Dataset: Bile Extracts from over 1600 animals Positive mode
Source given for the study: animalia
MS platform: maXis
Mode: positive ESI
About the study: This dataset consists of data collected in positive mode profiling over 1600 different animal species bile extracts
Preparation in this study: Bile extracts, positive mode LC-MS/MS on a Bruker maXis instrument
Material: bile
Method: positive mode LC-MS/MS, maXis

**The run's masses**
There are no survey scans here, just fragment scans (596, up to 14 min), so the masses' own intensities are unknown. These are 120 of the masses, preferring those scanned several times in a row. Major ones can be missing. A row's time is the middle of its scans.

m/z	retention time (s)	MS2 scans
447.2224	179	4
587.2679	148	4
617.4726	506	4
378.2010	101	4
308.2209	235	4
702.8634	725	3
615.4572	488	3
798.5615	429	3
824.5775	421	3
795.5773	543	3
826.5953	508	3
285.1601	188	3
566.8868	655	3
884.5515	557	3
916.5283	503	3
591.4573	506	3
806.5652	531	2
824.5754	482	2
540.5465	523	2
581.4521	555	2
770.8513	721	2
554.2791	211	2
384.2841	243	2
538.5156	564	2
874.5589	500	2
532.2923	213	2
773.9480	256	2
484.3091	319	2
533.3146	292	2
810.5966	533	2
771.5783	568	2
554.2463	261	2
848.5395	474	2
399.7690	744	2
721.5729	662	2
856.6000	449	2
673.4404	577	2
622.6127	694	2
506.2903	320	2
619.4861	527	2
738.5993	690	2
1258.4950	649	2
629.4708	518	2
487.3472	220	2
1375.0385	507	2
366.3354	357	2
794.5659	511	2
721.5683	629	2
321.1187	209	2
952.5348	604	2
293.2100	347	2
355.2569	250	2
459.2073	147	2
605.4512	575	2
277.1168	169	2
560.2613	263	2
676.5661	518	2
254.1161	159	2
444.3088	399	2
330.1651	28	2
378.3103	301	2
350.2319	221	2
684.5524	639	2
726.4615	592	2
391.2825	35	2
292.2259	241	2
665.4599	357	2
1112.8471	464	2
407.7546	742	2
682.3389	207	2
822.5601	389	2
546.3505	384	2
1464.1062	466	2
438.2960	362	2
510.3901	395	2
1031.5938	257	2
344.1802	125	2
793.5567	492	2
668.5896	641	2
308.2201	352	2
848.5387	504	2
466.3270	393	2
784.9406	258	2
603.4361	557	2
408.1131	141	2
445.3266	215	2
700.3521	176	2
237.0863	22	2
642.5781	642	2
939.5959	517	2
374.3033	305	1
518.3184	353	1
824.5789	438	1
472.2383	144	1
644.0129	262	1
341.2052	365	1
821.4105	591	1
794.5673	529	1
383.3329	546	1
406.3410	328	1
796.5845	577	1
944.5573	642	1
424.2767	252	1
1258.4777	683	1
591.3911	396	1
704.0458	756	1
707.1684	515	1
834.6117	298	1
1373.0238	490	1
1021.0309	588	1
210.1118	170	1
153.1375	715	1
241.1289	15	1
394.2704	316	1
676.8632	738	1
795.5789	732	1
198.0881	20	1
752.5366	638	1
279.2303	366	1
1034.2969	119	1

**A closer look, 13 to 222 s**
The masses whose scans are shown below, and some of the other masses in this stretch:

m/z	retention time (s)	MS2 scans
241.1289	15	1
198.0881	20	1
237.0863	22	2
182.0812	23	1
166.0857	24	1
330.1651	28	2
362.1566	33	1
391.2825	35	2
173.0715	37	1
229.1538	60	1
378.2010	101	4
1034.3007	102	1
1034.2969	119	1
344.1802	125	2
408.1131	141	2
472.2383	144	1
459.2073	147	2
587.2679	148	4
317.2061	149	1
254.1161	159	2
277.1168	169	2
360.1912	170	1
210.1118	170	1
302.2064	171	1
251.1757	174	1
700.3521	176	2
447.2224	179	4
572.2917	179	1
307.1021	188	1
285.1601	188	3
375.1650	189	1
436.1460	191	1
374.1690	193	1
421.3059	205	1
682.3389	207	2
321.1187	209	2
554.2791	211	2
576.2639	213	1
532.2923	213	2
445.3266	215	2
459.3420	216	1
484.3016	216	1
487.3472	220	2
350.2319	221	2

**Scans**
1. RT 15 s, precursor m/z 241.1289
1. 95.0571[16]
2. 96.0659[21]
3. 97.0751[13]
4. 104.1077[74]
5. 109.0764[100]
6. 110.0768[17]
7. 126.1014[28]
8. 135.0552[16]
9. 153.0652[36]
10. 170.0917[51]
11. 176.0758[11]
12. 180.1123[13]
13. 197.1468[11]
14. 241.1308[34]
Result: Fragments: 170.0917 C7H12N3O2+, 153.0652 C7H9N2O2+, 126.1014 C6H12N3+, 109.0764 C6H9N2+. Tentative: Anserine (C10H16N4O3, [M+H]+), C(c1cncn1C)C(NC(=O)CCN)C(=O)O, or a close isomer. Belongs to Organic acids and derivatives / Peptidomimetics.

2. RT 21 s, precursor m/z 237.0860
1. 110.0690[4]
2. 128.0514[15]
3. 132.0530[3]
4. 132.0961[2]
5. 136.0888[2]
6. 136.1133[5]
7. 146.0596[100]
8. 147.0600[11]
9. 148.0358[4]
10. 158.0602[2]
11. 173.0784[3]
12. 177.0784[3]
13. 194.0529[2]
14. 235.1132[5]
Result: Likely formula C11H12N2O4 ([M+H]+, ion C11H13N2O4+). A better scan would help confirm this. Confidence 0.91.
Chance of each structure for C11H12N2O4 [M+H]+: 3-(3-hydroxy-2-oxo-2,3-dihydro-1H-indol-3-yl)-alanine, NC(CC1(O)C(=O)Nc2ccccc21)C(=O)O 0.28 | O=C(O)C1CC2c3ccccc3N(O)C2(O)N1 0.10 | 2-amino-3-(3,4-dihydroxyindol-3-yl)propanoic acid, NC(CC1(O)C=Nc2cccc(O)c21)C(=O)O 0.04 | none of these 0.58

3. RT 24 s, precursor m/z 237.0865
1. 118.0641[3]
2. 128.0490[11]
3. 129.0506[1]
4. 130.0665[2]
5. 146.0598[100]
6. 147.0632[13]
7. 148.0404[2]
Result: Peaks explained: 146.0598 C9H8NO+, 128.0490 C9H6N+. Likely formula C11H12N2O4 ([M+H]+, ion C11H13N2O4+). Confidence 0.74.
Chance of each structure for C11H12N2O4 [M+H]+: 3-(3-hydroxy-2-oxo-2,3-dihydro-1H-indol-3-yl)-alanine, NC(CC1(O)C(=O)Nc2ccccc21)C(=O)O 0.22 | Formylkynurenine, NC(CC(=O)c1ccccc1NC=O)C(=O)O 0.11 | none of these 0.67

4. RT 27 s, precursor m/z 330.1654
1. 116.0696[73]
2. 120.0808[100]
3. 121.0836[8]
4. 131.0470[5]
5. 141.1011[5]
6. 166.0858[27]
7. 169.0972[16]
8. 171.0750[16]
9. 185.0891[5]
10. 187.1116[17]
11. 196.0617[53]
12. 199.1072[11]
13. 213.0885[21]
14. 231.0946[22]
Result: By mass alone: 120.0808 C8H10N+, 116.0696 C5H10NO2+. No confident formula. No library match.

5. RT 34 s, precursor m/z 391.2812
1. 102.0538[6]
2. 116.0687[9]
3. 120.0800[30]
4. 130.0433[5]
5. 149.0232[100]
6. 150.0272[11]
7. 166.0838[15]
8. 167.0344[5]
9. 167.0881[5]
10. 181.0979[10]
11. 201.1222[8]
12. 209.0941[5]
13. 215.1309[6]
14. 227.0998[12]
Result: By mass alone: 116.0687 C5H10NO2+, 102.0538 C4H8NO2+. No confident formula. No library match.

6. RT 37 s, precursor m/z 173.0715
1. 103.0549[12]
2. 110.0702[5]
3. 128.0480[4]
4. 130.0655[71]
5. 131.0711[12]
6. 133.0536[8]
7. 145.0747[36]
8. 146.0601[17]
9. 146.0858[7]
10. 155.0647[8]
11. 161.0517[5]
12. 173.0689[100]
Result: Fragments: 145.0747 C9H9N2+, 130.0655 C9H8N+, 128.0480 C9H6N+, 103.0549 C8H7+. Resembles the [M+H-CH3OH]+ spectrum of methyl 2-[2-(1H-indol-3-yl)acetamido]benzoate (COC(=O)c1ccccc1NC(=O)Cc1c[nH]c2ccccc12, m/z 277.0972); the precursor differs by -C7H4O. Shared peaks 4, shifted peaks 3. Ion C10H9N2O+, neutral C11H12N2O2. Treat the relationship as a lead only.

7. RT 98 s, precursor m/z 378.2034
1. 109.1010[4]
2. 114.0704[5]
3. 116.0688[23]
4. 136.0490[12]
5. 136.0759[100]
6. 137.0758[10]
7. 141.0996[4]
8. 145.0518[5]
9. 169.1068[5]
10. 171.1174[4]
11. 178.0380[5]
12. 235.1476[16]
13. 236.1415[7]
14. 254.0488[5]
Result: [M+H]+ of C19H27N3O5; probably Tyr-Val-Pro, CC(C)C(NC(=O)C(N)Cc1ccc(O)cc1)C(=O)N1CCCC1C(=O)O or a near isomer. Confidence 0.76. Likely class: Carboxylic acids and derivatives.

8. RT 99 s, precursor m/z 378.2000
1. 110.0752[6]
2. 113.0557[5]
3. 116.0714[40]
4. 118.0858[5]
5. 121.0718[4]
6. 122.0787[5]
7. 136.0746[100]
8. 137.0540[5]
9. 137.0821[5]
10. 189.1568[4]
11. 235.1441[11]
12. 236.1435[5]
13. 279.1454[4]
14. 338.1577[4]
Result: [M+H]+ of C19H27N3O5; probably Tyr-Val-Pro, CC(C)C(NC(=O)C(N)Cc1ccc(O)cc1)C(=O)N1CCCC1C(=O)O or a near isomer. Confidence 0.76. Likely class: Carboxylic acids and derivatives.

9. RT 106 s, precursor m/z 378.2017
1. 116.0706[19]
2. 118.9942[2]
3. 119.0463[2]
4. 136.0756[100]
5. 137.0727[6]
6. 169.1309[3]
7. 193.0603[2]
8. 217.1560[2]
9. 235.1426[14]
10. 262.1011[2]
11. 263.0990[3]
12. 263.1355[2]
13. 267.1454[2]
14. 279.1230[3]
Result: Peaks explained: 136.0756 C8H10NO+, 116.0706 C5H10NO2+. [M+H]+ of C19H27N3O5; probably Tyr-Val-Pro, CC(C)C(NC(=O)C(N)Cc1ccc(O)cc1)C(=O)N1CCCC1C(=O)O or a near isomer. Confidence 0.76. Likely class: Carboxylic acids and derivatives.

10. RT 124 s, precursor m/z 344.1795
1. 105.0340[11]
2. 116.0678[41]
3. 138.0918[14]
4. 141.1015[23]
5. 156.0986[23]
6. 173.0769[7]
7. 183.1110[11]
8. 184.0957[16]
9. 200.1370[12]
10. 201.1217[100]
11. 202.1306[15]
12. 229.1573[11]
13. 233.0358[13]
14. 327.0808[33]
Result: Losses from the precursor: C8H13NO5 to 141.1015. Ion formula probably C15H26N3O6+. A better scan would help confirm this. Confidence 0.74.
Chance of each structure for C15H25N3O6 [M+H]+: Asp-Ile-Pro, CCC(C)C(NC(=O)C(N)CC(=O)O)C(=O)N1CCCC1C(=O)O 0.18 | Asp-Leu-Pro, CC(C)CC(NC(=O)C(N)CC(=O)O)C(=O)N1CCCC1C(=O)O 0.03 | none of these 0.79

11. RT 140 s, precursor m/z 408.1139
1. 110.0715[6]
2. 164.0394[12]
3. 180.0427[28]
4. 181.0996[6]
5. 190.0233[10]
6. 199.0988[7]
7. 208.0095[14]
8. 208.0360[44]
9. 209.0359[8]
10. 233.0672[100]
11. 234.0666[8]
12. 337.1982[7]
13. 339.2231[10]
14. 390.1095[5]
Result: No confident formula. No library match.

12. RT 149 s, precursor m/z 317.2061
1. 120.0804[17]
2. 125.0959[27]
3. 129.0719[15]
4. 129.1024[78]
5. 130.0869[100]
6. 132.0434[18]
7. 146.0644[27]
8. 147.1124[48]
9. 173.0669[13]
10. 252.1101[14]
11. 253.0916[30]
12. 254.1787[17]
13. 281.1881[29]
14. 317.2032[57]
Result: Ranked ion formulas (unconfirmed): C15H29N2O5+, score 0.17. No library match.

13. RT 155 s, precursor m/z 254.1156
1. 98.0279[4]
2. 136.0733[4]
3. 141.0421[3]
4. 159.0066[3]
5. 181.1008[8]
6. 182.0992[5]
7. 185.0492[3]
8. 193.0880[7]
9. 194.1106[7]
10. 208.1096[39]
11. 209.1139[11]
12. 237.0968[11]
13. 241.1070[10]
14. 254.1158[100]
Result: Losses from the precursor: CH2O2 to 208.1096. Likely formula C16H15NO2 ([M+H]+, ion C16H16NO2+). A better scan would help confirm this. Confidence 0.81.

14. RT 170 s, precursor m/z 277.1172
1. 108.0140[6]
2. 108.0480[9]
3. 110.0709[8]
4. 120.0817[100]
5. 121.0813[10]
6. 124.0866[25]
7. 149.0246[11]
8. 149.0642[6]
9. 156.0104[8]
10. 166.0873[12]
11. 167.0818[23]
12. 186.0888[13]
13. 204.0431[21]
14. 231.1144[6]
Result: Likely formula C14H16N2O4 ([M+H]+, ion C14H17N2O4+). Confidence 0.78. Likely class: Carboxylic acids and derivatives. A better scan would help confirm this.

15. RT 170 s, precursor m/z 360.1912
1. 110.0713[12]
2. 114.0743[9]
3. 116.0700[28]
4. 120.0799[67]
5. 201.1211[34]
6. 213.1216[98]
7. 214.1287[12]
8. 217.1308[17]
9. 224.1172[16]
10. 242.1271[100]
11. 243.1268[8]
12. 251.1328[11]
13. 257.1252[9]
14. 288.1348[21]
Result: Ion formula probably C19H26N3O4+. A better scan would help confirm this. Confidence 0.70.
Chance of each structure for C19H25N3O4 [M+H]+: Phe-Pro-Pro, NC(Cc1ccccc1)C(=O)N1CCCC1C(=O)N1CCCC1C(=O)O 0.25 | none of these 0.75

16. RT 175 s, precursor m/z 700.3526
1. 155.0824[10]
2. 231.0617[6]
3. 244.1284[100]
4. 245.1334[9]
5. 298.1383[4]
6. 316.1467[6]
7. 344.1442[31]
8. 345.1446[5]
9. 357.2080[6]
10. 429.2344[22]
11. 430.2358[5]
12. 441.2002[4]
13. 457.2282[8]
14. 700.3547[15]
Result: No confident formula. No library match.

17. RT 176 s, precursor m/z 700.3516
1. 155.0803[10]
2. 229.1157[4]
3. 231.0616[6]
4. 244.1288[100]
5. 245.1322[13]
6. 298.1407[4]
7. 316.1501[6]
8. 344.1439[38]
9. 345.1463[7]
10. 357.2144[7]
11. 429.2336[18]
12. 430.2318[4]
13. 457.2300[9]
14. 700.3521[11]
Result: No confident formula. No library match.

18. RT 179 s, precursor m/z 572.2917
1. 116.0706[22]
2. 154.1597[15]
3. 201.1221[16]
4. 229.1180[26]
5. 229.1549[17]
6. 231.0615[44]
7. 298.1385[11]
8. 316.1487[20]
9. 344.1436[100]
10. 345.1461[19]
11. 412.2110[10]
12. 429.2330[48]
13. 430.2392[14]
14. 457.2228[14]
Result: Assigned product ions: 231.0615 C8H11N2O6+, 229.1549 C11H21N2O3+, 229.1180 C10H17N2O4+, 201.1221 C9H17N2O3+, 154.1597 C10H20N+, 116.0706 C5H10NO2+. Ion formula probably C25H42N5O10+. Confidence 0.54.
Chance of each structure for C25H41N5O10 [M+H]+: CCC(C)C(N)C(=O)NC(CC(=O)O)C(=O)NC(CC(=O)O)C(=O)NC(CC(C)C)C(=O)N1CCCC1C(=O)O (in silico) 0.11 | none of these 0.89

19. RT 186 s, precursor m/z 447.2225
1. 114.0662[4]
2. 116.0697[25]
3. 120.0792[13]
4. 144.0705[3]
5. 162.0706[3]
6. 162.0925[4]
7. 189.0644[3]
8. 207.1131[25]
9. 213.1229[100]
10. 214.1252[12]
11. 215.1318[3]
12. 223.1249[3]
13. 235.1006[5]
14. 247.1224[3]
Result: Ion formula probably C22H31N4O6+. Confidence 0.54.

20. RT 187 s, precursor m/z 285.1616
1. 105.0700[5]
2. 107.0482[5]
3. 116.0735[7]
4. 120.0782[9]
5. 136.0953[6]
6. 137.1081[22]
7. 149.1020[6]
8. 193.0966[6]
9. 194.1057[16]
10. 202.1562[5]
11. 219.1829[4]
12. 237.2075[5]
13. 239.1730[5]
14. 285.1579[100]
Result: Likely formula C17H20N2O2 ([M+H]+, ion C17H21N2O2+). A better scan would help confirm this. Confidence 0.72.
Chance of each structure for C17H20N2O2 [M+H]+: tropicamide, CCN(Cc1ccncc1)C(=O)C(CO)c1ccccc1 0.42 | none of these 0.58

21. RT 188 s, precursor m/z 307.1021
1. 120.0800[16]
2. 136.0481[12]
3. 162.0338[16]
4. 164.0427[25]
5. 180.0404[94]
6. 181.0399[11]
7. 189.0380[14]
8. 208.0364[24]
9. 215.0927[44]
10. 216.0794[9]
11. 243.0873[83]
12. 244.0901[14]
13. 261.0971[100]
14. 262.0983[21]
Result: Losses from the precursor: CH2O2 to 261.0971, CH2O2 + H2O to 243.0873. No confident formula. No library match.

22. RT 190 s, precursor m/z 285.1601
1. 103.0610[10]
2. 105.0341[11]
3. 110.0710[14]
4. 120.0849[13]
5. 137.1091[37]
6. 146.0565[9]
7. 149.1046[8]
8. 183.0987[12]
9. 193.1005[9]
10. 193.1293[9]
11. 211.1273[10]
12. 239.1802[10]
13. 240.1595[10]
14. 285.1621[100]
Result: Ion formula probably C17H21N2O2+. A better scan would help confirm this.

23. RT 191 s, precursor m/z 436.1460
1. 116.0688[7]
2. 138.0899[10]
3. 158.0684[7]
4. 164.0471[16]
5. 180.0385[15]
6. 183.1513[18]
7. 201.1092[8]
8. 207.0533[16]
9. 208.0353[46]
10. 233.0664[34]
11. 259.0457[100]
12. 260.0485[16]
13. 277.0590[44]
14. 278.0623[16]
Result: Losses from the precursor: C8H13NO5 to 233.0664. By mass alone: 116.0688 C5H10NO2+. No confident formula. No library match.

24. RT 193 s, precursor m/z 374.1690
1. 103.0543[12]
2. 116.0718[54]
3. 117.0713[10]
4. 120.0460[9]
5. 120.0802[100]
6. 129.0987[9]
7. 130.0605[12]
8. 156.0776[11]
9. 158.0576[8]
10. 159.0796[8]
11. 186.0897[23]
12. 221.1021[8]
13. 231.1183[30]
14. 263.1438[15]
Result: By mass alone: 116.0718 C5H10NO2+. Ranked ion formulas (unconfirmed): C19H24N3O5+, score 0.40. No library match.

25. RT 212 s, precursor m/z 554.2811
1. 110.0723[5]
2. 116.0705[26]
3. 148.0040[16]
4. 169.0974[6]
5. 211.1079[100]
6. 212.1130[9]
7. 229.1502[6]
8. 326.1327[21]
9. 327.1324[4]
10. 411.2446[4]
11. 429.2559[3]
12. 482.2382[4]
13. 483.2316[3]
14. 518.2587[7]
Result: Likely formula C26H45NO8S ([M+Na]+, ion C26H45NNaO8S+). Confidence 0.83. Likely class: Steroids and steroid derivatives. A better scan would help confirm this.
Chance of each structure for C26H45NO8S [M+Na]+: CC(CC(O)C(=O)NCCS(=O)(=O)O)C1CCC2C3C(O)CC4CC(O)CCC4(C)C3CC(O)C12C 0.32 | CC(CC(O)C(=O)NCCS(=O)(=O)O)C1CC(O)C2C3C(O)CC4CC(O)CCC4(C)C3CCC12C 0.04 | none of these 0.64

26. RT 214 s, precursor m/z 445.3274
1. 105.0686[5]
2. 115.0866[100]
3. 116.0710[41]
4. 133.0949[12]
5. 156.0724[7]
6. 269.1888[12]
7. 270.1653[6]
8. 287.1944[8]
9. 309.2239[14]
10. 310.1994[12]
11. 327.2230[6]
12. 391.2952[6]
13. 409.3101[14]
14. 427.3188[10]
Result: Losses from the precursor: H2O to 427.3188. By mass alone: 133.0949 C5H13N2O2+, 116.0710 C5H10NO2+, 115.0866 C5H11N2O+. No confident formula. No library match.

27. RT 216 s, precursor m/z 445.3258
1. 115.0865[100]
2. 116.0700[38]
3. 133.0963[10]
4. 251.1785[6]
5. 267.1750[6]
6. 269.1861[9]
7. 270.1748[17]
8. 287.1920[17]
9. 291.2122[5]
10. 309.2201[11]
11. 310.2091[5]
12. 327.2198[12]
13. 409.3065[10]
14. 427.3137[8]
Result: Losses from the precursor: 2 H2O to 409.3065. By mass alone: 116.0700 C5H10NO2+, 115.0865 C5H11N2O+. No confident formula. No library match.

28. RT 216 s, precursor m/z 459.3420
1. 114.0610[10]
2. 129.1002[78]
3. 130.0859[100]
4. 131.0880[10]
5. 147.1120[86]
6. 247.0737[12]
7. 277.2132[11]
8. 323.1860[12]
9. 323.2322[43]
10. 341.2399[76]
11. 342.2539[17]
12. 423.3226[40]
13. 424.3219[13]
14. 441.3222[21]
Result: Losses from the precursor: 2 H2O to 423.3226. Ranked ion formulas (unconfirmed): C24H47N2O6+, score 0.16. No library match.

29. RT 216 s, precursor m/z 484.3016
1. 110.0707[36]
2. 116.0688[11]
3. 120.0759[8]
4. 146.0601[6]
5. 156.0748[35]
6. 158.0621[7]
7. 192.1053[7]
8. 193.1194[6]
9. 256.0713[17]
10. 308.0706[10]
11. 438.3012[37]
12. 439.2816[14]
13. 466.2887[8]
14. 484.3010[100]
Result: Losses from the precursor: H2O to 466.2887, CH3NO to 439.2816. By mass alone: 116.0688 C5H10NO2+. No confident formula. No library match.

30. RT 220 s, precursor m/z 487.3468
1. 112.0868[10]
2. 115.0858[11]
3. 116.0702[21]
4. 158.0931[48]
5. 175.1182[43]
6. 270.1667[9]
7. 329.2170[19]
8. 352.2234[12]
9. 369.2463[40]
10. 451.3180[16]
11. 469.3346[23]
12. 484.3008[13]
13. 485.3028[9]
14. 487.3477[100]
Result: Losses from the precursor: H2O to 469.3346. Likely formula C24H46N4O6 ([M+H]+, ion C24H47N4O6+). Confidence 0.89. Likely class: Carboxylic acids and derivatives.

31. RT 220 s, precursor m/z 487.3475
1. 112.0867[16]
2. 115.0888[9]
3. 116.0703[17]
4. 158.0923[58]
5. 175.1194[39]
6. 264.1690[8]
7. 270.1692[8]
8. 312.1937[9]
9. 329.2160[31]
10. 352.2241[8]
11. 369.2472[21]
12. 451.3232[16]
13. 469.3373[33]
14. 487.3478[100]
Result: Losses from the precursor: H2O to 469.3373, 2 H2O to 451.3232. Assigned ions: 175.1194 C6H15N4O2+, 158.0923 C6H12N3O2+. Likely formula C24H46N4O6 ([M+H]+, ion C24H47N4O6+). Confidence 0.89. Likely class: Carboxylic acids and derivatives.

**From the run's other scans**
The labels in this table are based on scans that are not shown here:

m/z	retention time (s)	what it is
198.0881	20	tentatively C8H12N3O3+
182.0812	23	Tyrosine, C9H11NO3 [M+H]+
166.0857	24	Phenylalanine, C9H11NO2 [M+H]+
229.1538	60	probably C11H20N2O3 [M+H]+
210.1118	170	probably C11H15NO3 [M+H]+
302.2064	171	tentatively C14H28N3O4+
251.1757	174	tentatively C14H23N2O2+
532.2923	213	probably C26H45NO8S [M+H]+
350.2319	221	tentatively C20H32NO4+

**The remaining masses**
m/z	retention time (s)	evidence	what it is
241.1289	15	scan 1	tentatively Anserine or an isomer, C10H16N4O3 [M+H]+
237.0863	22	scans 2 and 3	probably C11H12N2O4 [M+H]+
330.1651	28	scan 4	no label
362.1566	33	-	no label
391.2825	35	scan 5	no label
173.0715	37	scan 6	probably C11H12N2O2 [M+H-CH3OH]+
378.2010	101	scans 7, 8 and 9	likely Tyr-Val-Pro or an isomer, C19H27N3O5 [M+H]+
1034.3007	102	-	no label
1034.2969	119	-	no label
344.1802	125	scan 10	tentatively C15H26N3O6+
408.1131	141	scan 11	no label
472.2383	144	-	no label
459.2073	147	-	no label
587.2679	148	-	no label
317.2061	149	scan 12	no label
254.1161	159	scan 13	probably C16H15NO2 [M+H]+
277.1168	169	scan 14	probably C14H16N2O4 [M+H]+
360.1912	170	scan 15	tentatively C19H26N3O4+
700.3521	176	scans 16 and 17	no label
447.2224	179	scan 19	tentatively C22H31N4O6+
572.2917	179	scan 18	tentatively C25H42N5O10+
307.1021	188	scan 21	no label
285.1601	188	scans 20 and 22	probably C17H20N2O2 [M+H]+
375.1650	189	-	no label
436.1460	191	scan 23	no label
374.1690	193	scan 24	no label
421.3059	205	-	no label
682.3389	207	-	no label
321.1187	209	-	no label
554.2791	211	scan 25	probably C26H45NO8S [M+Na]+
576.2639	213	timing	probably [M+2Na-H]+ of the molecule that gives 554.2791 (C26H45NO8S)
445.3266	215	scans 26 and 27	no label
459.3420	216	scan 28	no label
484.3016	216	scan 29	no label
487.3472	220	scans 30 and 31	probably C24H46N4O6 [M+H]+

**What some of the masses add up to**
- At 211 s, 2 masses probably come from one molecule, C26H45NO8S: 554.2791 [M+Na]+ and 576.2639 [M+2Na-H]+.